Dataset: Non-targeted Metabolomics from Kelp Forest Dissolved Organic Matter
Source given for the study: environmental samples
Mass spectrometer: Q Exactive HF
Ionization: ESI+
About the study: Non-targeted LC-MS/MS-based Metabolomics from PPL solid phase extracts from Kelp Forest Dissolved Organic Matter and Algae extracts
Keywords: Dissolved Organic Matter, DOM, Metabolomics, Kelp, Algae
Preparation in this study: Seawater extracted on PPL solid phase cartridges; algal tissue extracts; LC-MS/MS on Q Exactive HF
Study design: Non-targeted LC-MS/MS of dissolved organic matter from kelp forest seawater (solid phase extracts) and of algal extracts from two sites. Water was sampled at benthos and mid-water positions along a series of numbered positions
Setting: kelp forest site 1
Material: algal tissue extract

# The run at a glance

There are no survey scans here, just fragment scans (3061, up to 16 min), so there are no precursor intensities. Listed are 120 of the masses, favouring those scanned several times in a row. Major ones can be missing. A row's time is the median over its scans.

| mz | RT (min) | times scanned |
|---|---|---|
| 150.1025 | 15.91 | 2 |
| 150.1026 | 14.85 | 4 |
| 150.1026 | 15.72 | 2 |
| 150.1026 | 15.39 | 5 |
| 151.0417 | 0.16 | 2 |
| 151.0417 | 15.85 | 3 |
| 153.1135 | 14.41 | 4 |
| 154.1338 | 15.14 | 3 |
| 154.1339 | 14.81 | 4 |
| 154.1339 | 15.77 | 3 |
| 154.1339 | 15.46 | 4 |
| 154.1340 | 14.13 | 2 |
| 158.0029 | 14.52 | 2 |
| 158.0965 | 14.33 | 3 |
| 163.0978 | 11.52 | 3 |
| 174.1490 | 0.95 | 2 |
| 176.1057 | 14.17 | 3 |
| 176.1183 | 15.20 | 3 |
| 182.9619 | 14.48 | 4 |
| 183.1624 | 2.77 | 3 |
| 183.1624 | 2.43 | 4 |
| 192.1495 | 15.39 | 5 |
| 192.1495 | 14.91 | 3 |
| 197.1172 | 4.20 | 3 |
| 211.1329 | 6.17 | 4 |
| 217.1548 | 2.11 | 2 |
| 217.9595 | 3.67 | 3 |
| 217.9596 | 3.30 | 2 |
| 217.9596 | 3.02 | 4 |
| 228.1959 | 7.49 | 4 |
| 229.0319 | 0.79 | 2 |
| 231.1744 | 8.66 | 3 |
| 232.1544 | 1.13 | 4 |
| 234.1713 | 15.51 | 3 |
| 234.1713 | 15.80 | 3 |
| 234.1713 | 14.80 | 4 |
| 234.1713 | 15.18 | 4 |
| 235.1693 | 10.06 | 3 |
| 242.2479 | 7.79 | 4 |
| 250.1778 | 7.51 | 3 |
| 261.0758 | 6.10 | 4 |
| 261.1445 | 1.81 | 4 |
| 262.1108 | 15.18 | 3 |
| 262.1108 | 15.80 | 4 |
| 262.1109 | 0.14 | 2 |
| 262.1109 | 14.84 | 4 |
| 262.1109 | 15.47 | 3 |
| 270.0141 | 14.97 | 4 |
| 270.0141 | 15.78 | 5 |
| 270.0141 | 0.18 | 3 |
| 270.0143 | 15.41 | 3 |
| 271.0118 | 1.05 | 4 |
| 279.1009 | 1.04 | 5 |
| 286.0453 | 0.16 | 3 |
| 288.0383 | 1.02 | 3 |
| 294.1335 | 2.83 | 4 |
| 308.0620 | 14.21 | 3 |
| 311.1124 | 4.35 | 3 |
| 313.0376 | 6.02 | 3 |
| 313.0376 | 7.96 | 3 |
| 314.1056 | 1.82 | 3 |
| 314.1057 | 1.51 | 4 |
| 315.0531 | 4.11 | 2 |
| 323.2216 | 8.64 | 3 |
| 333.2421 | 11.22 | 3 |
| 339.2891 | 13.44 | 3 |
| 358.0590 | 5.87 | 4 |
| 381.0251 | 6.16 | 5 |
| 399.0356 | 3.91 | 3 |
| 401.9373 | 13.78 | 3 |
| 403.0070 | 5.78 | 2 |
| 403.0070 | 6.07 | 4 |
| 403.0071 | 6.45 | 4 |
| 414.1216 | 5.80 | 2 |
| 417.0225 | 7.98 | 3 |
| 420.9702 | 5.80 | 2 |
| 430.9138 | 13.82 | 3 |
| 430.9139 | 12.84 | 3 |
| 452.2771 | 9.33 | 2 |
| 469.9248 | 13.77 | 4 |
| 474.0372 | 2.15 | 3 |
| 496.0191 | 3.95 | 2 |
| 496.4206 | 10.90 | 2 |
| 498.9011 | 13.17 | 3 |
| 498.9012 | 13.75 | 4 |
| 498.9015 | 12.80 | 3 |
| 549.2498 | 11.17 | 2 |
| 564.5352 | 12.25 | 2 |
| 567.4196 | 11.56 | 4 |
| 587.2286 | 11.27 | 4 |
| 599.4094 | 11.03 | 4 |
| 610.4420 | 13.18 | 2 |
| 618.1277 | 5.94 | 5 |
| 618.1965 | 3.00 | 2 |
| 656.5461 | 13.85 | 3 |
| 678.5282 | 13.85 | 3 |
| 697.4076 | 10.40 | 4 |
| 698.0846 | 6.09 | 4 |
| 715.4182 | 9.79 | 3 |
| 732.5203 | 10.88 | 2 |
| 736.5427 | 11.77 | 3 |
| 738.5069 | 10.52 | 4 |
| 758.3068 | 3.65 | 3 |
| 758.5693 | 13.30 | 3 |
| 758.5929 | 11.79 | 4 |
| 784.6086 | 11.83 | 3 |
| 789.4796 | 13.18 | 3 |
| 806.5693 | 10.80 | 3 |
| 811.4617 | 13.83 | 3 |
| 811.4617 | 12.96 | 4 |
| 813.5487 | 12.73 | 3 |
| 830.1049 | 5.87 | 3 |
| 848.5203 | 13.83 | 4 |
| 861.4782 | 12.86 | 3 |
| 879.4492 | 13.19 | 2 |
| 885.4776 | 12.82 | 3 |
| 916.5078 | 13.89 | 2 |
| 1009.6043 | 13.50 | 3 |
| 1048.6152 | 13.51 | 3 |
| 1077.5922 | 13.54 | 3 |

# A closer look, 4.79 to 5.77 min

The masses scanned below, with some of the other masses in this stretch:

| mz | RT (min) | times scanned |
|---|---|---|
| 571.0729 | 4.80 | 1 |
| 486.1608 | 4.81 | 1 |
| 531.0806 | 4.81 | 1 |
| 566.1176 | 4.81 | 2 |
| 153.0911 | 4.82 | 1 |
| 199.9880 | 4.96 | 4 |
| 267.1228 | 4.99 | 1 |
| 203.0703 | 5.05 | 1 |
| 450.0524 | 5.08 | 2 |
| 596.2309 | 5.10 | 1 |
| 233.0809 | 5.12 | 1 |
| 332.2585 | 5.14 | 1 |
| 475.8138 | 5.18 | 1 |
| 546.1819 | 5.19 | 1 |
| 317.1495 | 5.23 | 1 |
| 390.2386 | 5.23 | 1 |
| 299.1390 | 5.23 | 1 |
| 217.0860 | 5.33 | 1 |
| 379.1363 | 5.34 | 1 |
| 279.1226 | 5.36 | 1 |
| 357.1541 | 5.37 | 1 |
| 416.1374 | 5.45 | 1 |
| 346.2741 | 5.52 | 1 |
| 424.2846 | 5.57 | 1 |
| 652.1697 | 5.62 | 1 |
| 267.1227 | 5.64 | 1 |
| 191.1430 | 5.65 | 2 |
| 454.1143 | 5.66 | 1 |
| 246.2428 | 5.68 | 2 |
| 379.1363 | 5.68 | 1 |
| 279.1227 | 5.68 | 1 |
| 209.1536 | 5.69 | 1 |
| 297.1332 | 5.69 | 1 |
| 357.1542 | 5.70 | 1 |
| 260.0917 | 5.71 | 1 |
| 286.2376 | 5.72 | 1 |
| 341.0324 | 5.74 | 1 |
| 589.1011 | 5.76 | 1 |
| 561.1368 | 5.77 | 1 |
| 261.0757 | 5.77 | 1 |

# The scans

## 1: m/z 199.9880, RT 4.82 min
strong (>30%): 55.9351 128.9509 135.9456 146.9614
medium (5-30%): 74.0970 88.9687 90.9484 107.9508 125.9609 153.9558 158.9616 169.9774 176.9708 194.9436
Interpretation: Reads as inorganic or metal-containing ion. (p = 0.80)

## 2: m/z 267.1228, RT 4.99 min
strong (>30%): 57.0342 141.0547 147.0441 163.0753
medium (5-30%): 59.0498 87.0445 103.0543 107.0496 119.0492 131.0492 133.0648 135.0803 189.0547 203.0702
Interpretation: Likely formula C14H18O5 ([M+H]+, ion C14H19O5+). (p = 0.81).
Fragment ions:
- 57.0342 = C3H5O+
- 59.0498 = C3H7O+
- 87.0445 = C4H7O2+
- 103.0543 = C8H7+
- 107.0496 = C7H7O+
- 119.0492 = C8H7O+
- 131.0492 = C9H7O+
- 133.0648 = C9H9O+
- 135.0803 = C9H11O+
- 141.0547 = C7H9O3+
- 147.0441 = C9H7O2+
- 163.0753 = C10H11O2+
- 189.0547 = C11H9O3+
- 203.0702 = C12H11O3+

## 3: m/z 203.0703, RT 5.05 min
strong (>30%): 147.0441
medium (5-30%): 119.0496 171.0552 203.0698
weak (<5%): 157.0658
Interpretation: Ion formula C12H11O3+; adduct and structure open. (p = 0.98).
Fragment ions:
- 119.0496 = C8H7O+ loss of C4H4O2
- 147.0441 = C9H7O2+ loss of C3H4O
- 203.0698 = precursor

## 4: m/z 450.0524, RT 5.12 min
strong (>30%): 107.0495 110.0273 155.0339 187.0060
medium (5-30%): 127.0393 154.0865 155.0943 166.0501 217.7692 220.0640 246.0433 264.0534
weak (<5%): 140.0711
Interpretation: Tentative formulas, best first: C19H17ClN3O6S+, score 0.41. Fragments with one fitting formula: 166.0501 C8H8NO3+, 154.0865 C8H12NO2+, 127.0393 C6H7O3+, 107.0495 C7H7O+.

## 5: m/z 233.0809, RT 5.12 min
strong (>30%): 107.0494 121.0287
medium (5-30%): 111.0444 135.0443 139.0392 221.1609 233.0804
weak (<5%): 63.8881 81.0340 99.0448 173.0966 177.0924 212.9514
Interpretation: Likely formula C13H12O4 ([M+H]+, ion C13H13O4+). (p = 0.94).
Fragment ions:
- 81.0340 = C5H5O+
- 107.0494 = C7H7O+
- 111.0444 = C6H7O2+
- 121.0287 = C7H5O2+
- 135.0443 = C8H7O2+ loss of C5H6O2
- 139.0392 = C7H7O3+ loss of C6H6O
- 177.0924 = C11H13O2+ loss of C2O2
- 233.0804 = precursor
Ranked candidates for C13H12O4 [M+H]+:
- furan-2-ylmethyl 2-(4-hydroxyphenyl)acetate, O=C(Cc1ccc(O)cc1)OCc1ccco1 (0.37)
- C#CCCC(=O)Oc1cccc(O)c1C(C)=O (0.08)
- something else (0.55)

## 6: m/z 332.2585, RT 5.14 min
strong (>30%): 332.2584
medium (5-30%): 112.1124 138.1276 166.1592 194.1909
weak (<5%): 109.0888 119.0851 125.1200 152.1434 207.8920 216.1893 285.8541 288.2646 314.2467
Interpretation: Ion formula C21H34NO2+; adduct and structure open. (p = 0.98).
Fragment ions:
- 112.1124 = C7H14N+
- 119.0851 = C9H11+
- 138.1276 = C9H16N+
- 152.1434 = C10H18N+
- 166.1592 = C11H20N+
- 194.1909 = C13H24N+
- 332.2584 = precursor

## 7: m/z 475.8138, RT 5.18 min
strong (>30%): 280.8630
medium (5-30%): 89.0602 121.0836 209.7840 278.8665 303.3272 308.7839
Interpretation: Reads as inorganic or metal-containing ion. (p = 0.80)

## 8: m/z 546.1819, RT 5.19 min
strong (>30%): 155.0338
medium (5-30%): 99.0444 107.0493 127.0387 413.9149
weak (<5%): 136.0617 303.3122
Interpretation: Fragments with one fitting formula: 107.0493 C7H7O+, 99.0444 C5H7O2+.

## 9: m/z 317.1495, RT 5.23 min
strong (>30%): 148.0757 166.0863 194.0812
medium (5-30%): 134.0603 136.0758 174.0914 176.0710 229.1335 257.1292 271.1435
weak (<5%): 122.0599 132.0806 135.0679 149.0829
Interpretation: Likely formula C17H20N2O4 ([M+H]+, ion C17H21N2O4+). (p = 0.86).
Fragment ions:
- 134.0603 = C8H8NO+
- 136.0758 = C8H10NO+
- 148.0757 = C9H10NO+
- 166.0863 = C9H12NO2+
- 174.0914 = C11H12NO+
- 176.0710 = C10H10NO2+
- 194.0812 = C10H12NO3+
- 229.1335 = C14H17N2O+ loss of C3H4O3
- 257.1292 = C15H17N2O2+ loss of C2H4O2
Ranked candidates for C17H20N2O4 [M+H]+:
- Cc1c(C=O)[nH]c(Cc2[nH]c(C=O)c(C)c2CCC(=O)O)c1C (in silico) (0.13)
- Cc1c(C=O)[nH]c(Cc2[nH]c(C=O)c(CCC(=O)O)c2C)c1C (in silico) (0.03)
- something else (0.84)

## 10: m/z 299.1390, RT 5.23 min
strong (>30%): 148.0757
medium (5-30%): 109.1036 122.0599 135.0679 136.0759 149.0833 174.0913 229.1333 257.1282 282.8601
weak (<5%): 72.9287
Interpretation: Appears at about the same time as scan 9, and the two masses fit one molecule, C17H20N2O4, as [M+H]+ there and [M+H-H2O]+ here. So this ion is probably C17H19N2O3+.
Fragment ions:
- 122.0599 = C7H8NO+
- 135.0679 = C8H9NO+•
- 136.0759 = C8H10NO+
- 148.0757 = C9H10NO+
- 174.0913 = C11H12NO+
- 229.1333 = C14H17N2O+ loss of C3H2O2
- 257.1282 = C15H17N2O2+ loss of C2H2O

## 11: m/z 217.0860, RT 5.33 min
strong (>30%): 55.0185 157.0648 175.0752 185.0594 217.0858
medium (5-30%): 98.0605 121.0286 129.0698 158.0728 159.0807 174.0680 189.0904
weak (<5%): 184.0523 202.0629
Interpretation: Ion formula C13H13O3+; adduct and structure open. (p = 1.00).
Fragment ions:
- 55.0185 = C3H3O+
- 121.0286 = C7H5O2+ loss of C6H8O
- 129.0698 = C10H9+ loss of C3H4O3
- 157.0648 = C11H9O+ loss of C2H4O2
- 159.0807 = C11H11O+ loss of C2H2O2
- 175.0752 = C11H11O2+ loss of C2H2O
- 185.0594 = C12H9O2+ loss of CH4O
- 217.0858 = precursor

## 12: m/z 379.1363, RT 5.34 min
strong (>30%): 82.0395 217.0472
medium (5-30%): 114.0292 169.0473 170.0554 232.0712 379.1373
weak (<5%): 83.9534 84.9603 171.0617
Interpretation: Best ion formula, uncertain: C17H24NaO8+. (p = 0.51).
Fragment ions:
- 169.0473 = C6H10NaO4+
- 217.0472 = C10H10NaO4+
- 379.1373 = precursor

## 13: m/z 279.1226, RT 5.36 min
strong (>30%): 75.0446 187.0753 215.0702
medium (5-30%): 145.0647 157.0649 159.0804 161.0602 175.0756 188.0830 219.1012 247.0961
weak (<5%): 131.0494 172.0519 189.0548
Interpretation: Ion formula C15H19O5+; adduct and structure open. (p = 1.00).
Fragment ions:
- 75.0446 = C3H7O2+
- 131.0494 = C9H7O+
- 145.0647 = C10H9O+
- 157.0649 = C11H9O+
- 159.0804 = C11H11O+
- 161.0602 = C10H9O2+
- 175.0756 = C11H11O2+
- 187.0753 = C12H11O2+ loss of C3H8O3
- 188.0830 = C12H12O2+•
- 189.0548 = C11H9O3+ loss of C4H10O2
- 215.0702 = C13H11O3+

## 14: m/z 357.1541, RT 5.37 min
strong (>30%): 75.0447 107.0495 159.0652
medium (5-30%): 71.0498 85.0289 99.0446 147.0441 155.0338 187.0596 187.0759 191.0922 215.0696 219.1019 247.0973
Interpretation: Best ion formula, uncertain: C17H25O8+. This ion alone may not settle the call. (p = 0.57).
Fragment ions:
- 71.0498 = C4H7O+
- 75.0447 = C3H7O2+
- 85.0289 = C4H5O2+
- 99.0446 = C5H7O2+
- 107.0495 = C7H7O+
- 147.0441 = C9H7O2+
- 155.0338 = C7H7O4+
- 159.0652 = C7H11O4+
- 187.0759 = C12H11O2+
- 191.0922 = C8H15O5+
- 219.1019 = C13H15O3+
- 247.0973 = C14H15O4+

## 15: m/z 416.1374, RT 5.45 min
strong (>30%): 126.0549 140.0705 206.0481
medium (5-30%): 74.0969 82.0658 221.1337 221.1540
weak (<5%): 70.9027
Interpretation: Fragments with one fitting formula: 126.0549 C6H8NO2+, 82.0658 C5H8N+, 74.0969 C4H12N+.

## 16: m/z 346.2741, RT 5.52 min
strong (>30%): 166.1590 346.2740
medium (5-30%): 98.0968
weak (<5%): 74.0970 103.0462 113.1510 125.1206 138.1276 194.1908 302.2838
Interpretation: Ion formula C22H36NO2+; adduct and structure open. (p = 0.99).
Fragment ions:
- 74.0970 = C4H12N+
- 98.0968 = C6H12N+
- 138.1276 = C9H16N+
- 166.1590 = C11H20N+
- 194.1908 = C13H24N+
- 346.2740 = precursor

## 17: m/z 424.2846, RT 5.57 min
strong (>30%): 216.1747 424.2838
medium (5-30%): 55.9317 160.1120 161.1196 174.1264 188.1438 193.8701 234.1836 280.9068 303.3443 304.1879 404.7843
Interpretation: Best ion formula, uncertain: C27H38NO3+. (p = 0.74).
Fragment ions:
- 160.1120 = C11H14N+
- 161.1196 = C11H15N+•
- 188.1438 = C13H18N+
- 216.1747 = C15H22N+
- 424.2838 = precursor

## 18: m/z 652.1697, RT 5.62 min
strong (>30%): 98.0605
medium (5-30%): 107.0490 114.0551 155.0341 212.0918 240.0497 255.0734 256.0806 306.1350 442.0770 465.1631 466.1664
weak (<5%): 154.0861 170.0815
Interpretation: Fragments with one fitting formula: 155.0341 C7H7O4+, 114.0551 C5H8NO2+, 107.0490 C7H7O+, 98.0605 C5H8NO+.

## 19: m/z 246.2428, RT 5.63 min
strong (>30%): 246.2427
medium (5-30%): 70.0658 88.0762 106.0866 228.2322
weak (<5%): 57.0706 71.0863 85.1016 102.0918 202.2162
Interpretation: Ion formula C14H32NO2+; adduct and structure open. (p = 1.00).
Fragment ions:
- 57.0706 = C4H9+
- 71.0863 = C5H11+
- 85.1016 = C6H13+
- 202.2162 = C12H28NO+ loss of C2H4O
- 228.2322 = C14H30NO+ loss of H2O
- 246.2427 = precursor

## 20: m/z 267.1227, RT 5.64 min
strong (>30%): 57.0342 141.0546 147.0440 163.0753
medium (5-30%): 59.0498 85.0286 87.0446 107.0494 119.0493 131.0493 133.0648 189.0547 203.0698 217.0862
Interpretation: Likely formula C14H18O5 ([M+H]+, ion C14H19O5+). (p = 0.81).
Fragment ions:
- 57.0342 = C3H5O+
- 59.0498 = C3H7O+
- 85.0286 = C4H5O2+
- 87.0446 = C4H7O2+
- 107.0494 = C7H7O+
- 119.0493 = C8H7O+
- 131.0493 = C9H7O+
- 133.0648 = C9H9O+
- 141.0546 = C7H9O3+
- 147.0440 = C9H7O2+
- 163.0753 = C10H11O2+
- 189.0547 = C11H9O3+
- 217.0862 = C13H13O3+

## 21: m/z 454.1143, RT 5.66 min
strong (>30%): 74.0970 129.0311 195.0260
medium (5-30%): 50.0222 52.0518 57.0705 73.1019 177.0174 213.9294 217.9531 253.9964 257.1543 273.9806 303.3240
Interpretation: Fragments with one fitting formula: 74.0970 C4H12N+, 57.0705 C4H9+.

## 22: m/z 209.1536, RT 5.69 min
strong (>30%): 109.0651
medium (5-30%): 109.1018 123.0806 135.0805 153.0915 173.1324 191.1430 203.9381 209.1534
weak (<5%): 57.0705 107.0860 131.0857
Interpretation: Likely formula C13H20O2 ([M+H]+, ion C13H21O2+). (p = 0.81).
Fragment ions:
- 57.0705 = C4H9+
- 109.0651 = C7H9O+
- 109.1018 = C8H13+
- 123.0806 = C8H11O+ loss of C5H10O
- 131.0857 = C10H11+
- 135.0805 = C9H11O+ loss of C4H10O
- 153.0915 = C9H13O2+ loss of C4H8
- 173.1324 = C13H17+ loss of 2 H2O
- 191.1430 = C13H19O+ loss of H2O
- 209.1534 = precursor

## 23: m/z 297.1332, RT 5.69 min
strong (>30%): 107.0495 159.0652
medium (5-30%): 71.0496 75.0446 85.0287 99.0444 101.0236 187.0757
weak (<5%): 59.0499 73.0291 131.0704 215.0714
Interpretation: Likely formula C15H20O6 ([M+H]+, ion C15H21O6+). (p = 0.84).
Fragment ions:
- 59.0499 = C3H7O+
- 71.0496 = C4H7O+
- 75.0446 = C3H7O2+
- 85.0287 = C4H5O2+
- 99.0444 = C5H7O2+
- 101.0236 = C4H5O3+
- 107.0495 = C7H7O+
- 159.0652 = C7H11O4+
- 187.0757 = C12H11O2+
Ranked candidates for C15H20O6 [M+H]+:
- COC1OC2C(CO)OC(c3ccccc3)OC2C1OC (0.13)
- COC1OC2COC(c3ccccc3)OC2C(OC)C1O (0.12)
- COC1OC2COC(c3ccccc3)OC2C(O)C1OC (0.06)
- COC1OC2COC(c3ccccc3)OC2C(C)(O)C1O (0.05)
- COC1OC2COC(c3ccccc3)OC2CC1(O)OC (0.05)
- something else (0.59)

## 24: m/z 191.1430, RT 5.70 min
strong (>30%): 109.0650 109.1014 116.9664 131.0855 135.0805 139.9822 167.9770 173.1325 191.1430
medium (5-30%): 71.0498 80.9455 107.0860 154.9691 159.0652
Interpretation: Appears at about the same time as scan 22, and the two masses fit one molecule, C13H20O2, as [M+H]+ there and [M+H-H2O]+ here. That would make the ion C13H19O+.
Fragment ions:
- 71.0498 = C4H7O+
- 107.0860 = C8H11+ loss of C5H8O
- 109.0650 = C7H9O+ loss of C6H10
- 109.1014 = C8H13+ loss of C5H6O
- 131.0855 = C10H11+ loss of C3H8O
- 135.0805 = C9H11O+ loss of C4H8
- 173.1325 = C13H17+ loss of H2O
- 191.1430 = precursor

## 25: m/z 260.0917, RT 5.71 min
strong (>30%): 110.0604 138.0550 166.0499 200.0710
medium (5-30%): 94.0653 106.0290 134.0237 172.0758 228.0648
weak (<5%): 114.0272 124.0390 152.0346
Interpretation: Likely formula C14H13NO4 ([M+H]+, ion C14H14NO4+). (p = 0.94).
Fragment ions:
- 94.0653 = C6H8N+
- 106.0290 = C6H4NO+
- 110.0604 = C6H8NO+
- 134.0237 = C7H4NO2+
- 138.0550 = C7H8NO2+
- 166.0499 = C8H8NO3+ loss of C6H6O
- 172.0758 = C11H10NO+ loss of C3H4O3
- 200.0710 = C12H10NO2+ loss of C2H4O2
Ranked candidates for C14H13NO4 [M+H]+:
- 3-O-methyl 1-O-phenyl 2H-pyridine-1,3-dicarboxylate, COC(=O)C1=CC=CN(C(=O)Oc2ccccc2)C1 (0.13)
- something else (0.87)

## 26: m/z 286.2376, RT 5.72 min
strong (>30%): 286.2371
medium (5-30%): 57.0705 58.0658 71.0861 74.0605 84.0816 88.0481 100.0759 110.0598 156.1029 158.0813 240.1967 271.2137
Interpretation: Best ion formula, uncertain: C16H32NO3+. (p = 0.82).
Fragment ions:
- 57.0705 = C4H9+
- 58.0658 = C3H8N+
- 71.0861 = C5H11+
- 74.0605 = C3H8NO+
- 84.0816 = C5H10N+
- 100.0759 = C5H10NO+
- 110.0598 = C6H8NO+
- 156.1029 = C8H14NO2+
- 158.0813 = C7H12NO3+
- 240.1967 = C14H26NO2+ loss of C2H6O
- 286.2371 = precursor

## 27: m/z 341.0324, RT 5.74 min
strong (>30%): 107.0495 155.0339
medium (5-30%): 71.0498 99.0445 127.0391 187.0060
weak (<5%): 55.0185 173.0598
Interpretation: Best ion formula, uncertain: C14H13O8S+. (p = 0.65).
Fragment ions:
- 71.0498 = C4H7O+
- 99.0445 = C5H7O2+
- 107.0495 = C7H7O+
- 127.0391 = C6H7O3+
- 155.0339 = C7H7O4+
- 173.0598 = C11H9O2+
- 187.0060 = C7H7O4S+
Ranked candidates for C14H12O8S [M+H]+:
- O=C(O)c1cc(CCc2ccc(OS(=O)(=O)O)cc2)cc(=O)o1 (in silico) (0.07)
- O=C(Cc1ccc(OS(=O)(=O)O)cc1)c1c(O)cc(O)cc1O (in silico) (0.04)
- something else (0.89)

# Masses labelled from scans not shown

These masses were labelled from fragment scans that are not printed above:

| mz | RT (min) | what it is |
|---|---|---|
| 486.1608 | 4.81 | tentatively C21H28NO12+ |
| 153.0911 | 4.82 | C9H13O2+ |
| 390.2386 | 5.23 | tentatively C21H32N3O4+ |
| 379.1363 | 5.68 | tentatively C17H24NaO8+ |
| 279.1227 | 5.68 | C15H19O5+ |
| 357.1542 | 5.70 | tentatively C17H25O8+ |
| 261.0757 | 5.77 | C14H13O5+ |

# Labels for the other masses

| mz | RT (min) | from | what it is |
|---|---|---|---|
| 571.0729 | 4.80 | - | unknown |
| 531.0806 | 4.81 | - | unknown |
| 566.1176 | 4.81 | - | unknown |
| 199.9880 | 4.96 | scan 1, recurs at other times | probably an inorganic or metal-containing ion (perhaps background, or a peak's tail) |
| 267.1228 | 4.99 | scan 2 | probably C14H18O5 [M+H]+ |
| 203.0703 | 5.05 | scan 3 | C12H11O3+ |
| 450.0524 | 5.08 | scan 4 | unknown |
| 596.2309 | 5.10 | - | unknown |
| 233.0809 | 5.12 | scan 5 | probably C13H12O4 [M+H]+ |
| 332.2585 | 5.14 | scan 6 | C21H34NO2+ |
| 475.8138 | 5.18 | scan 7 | probably an inorganic or metal-containing ion |
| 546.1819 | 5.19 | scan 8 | unknown |
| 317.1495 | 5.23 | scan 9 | probably C17H20N2O4 [M+H]+ |
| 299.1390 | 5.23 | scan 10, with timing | probably [M+H-H2O]+ of the molecule that gives 317.1495 (C17H20N2O4) |
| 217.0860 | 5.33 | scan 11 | C13H13O3+ |
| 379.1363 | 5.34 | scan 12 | tentatively C17H24NaO8+ |
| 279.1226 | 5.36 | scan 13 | C15H19O5+ |
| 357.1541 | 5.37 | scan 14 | tentatively C17H25O8+ |
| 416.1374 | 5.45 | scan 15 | unknown |
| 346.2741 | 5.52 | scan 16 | C22H36NO2+ |
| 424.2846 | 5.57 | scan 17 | tentatively C27H38NO3+ |
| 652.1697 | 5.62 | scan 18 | unknown |
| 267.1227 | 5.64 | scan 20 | probably C14H18O5 [M+H]+ |
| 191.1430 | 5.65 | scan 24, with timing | probably [M+H-H2O]+ of the molecule that gives 209.1536 (C13H20O2) |
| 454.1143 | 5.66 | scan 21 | unknown |
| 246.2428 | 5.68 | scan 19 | C14H32NO2+ |
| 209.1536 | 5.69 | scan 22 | probably C13H20O2 [M+H]+ |
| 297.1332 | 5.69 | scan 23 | probably C15H20O6 [M+H]+ |
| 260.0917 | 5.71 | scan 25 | probably C14H13NO4 [M+H]+ |
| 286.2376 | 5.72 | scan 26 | tentatively C16H32NO3+ |
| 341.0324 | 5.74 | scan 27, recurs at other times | tentatively C14H13O8S+ (perhaps background, or a peak's tail) |
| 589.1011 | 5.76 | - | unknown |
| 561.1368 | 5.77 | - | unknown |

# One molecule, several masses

- At 5.23 min, 2 masses probably come from one molecule, C17H20N2O4: 317.1495 [M+H]+ and 299.1390 [M+H-H2O]+.
- At 5.69 min, 2 masses probably come from one molecule, C13H20O2: 209.1536 [M+H]+ and 191.1430 [M+H-H2O]+.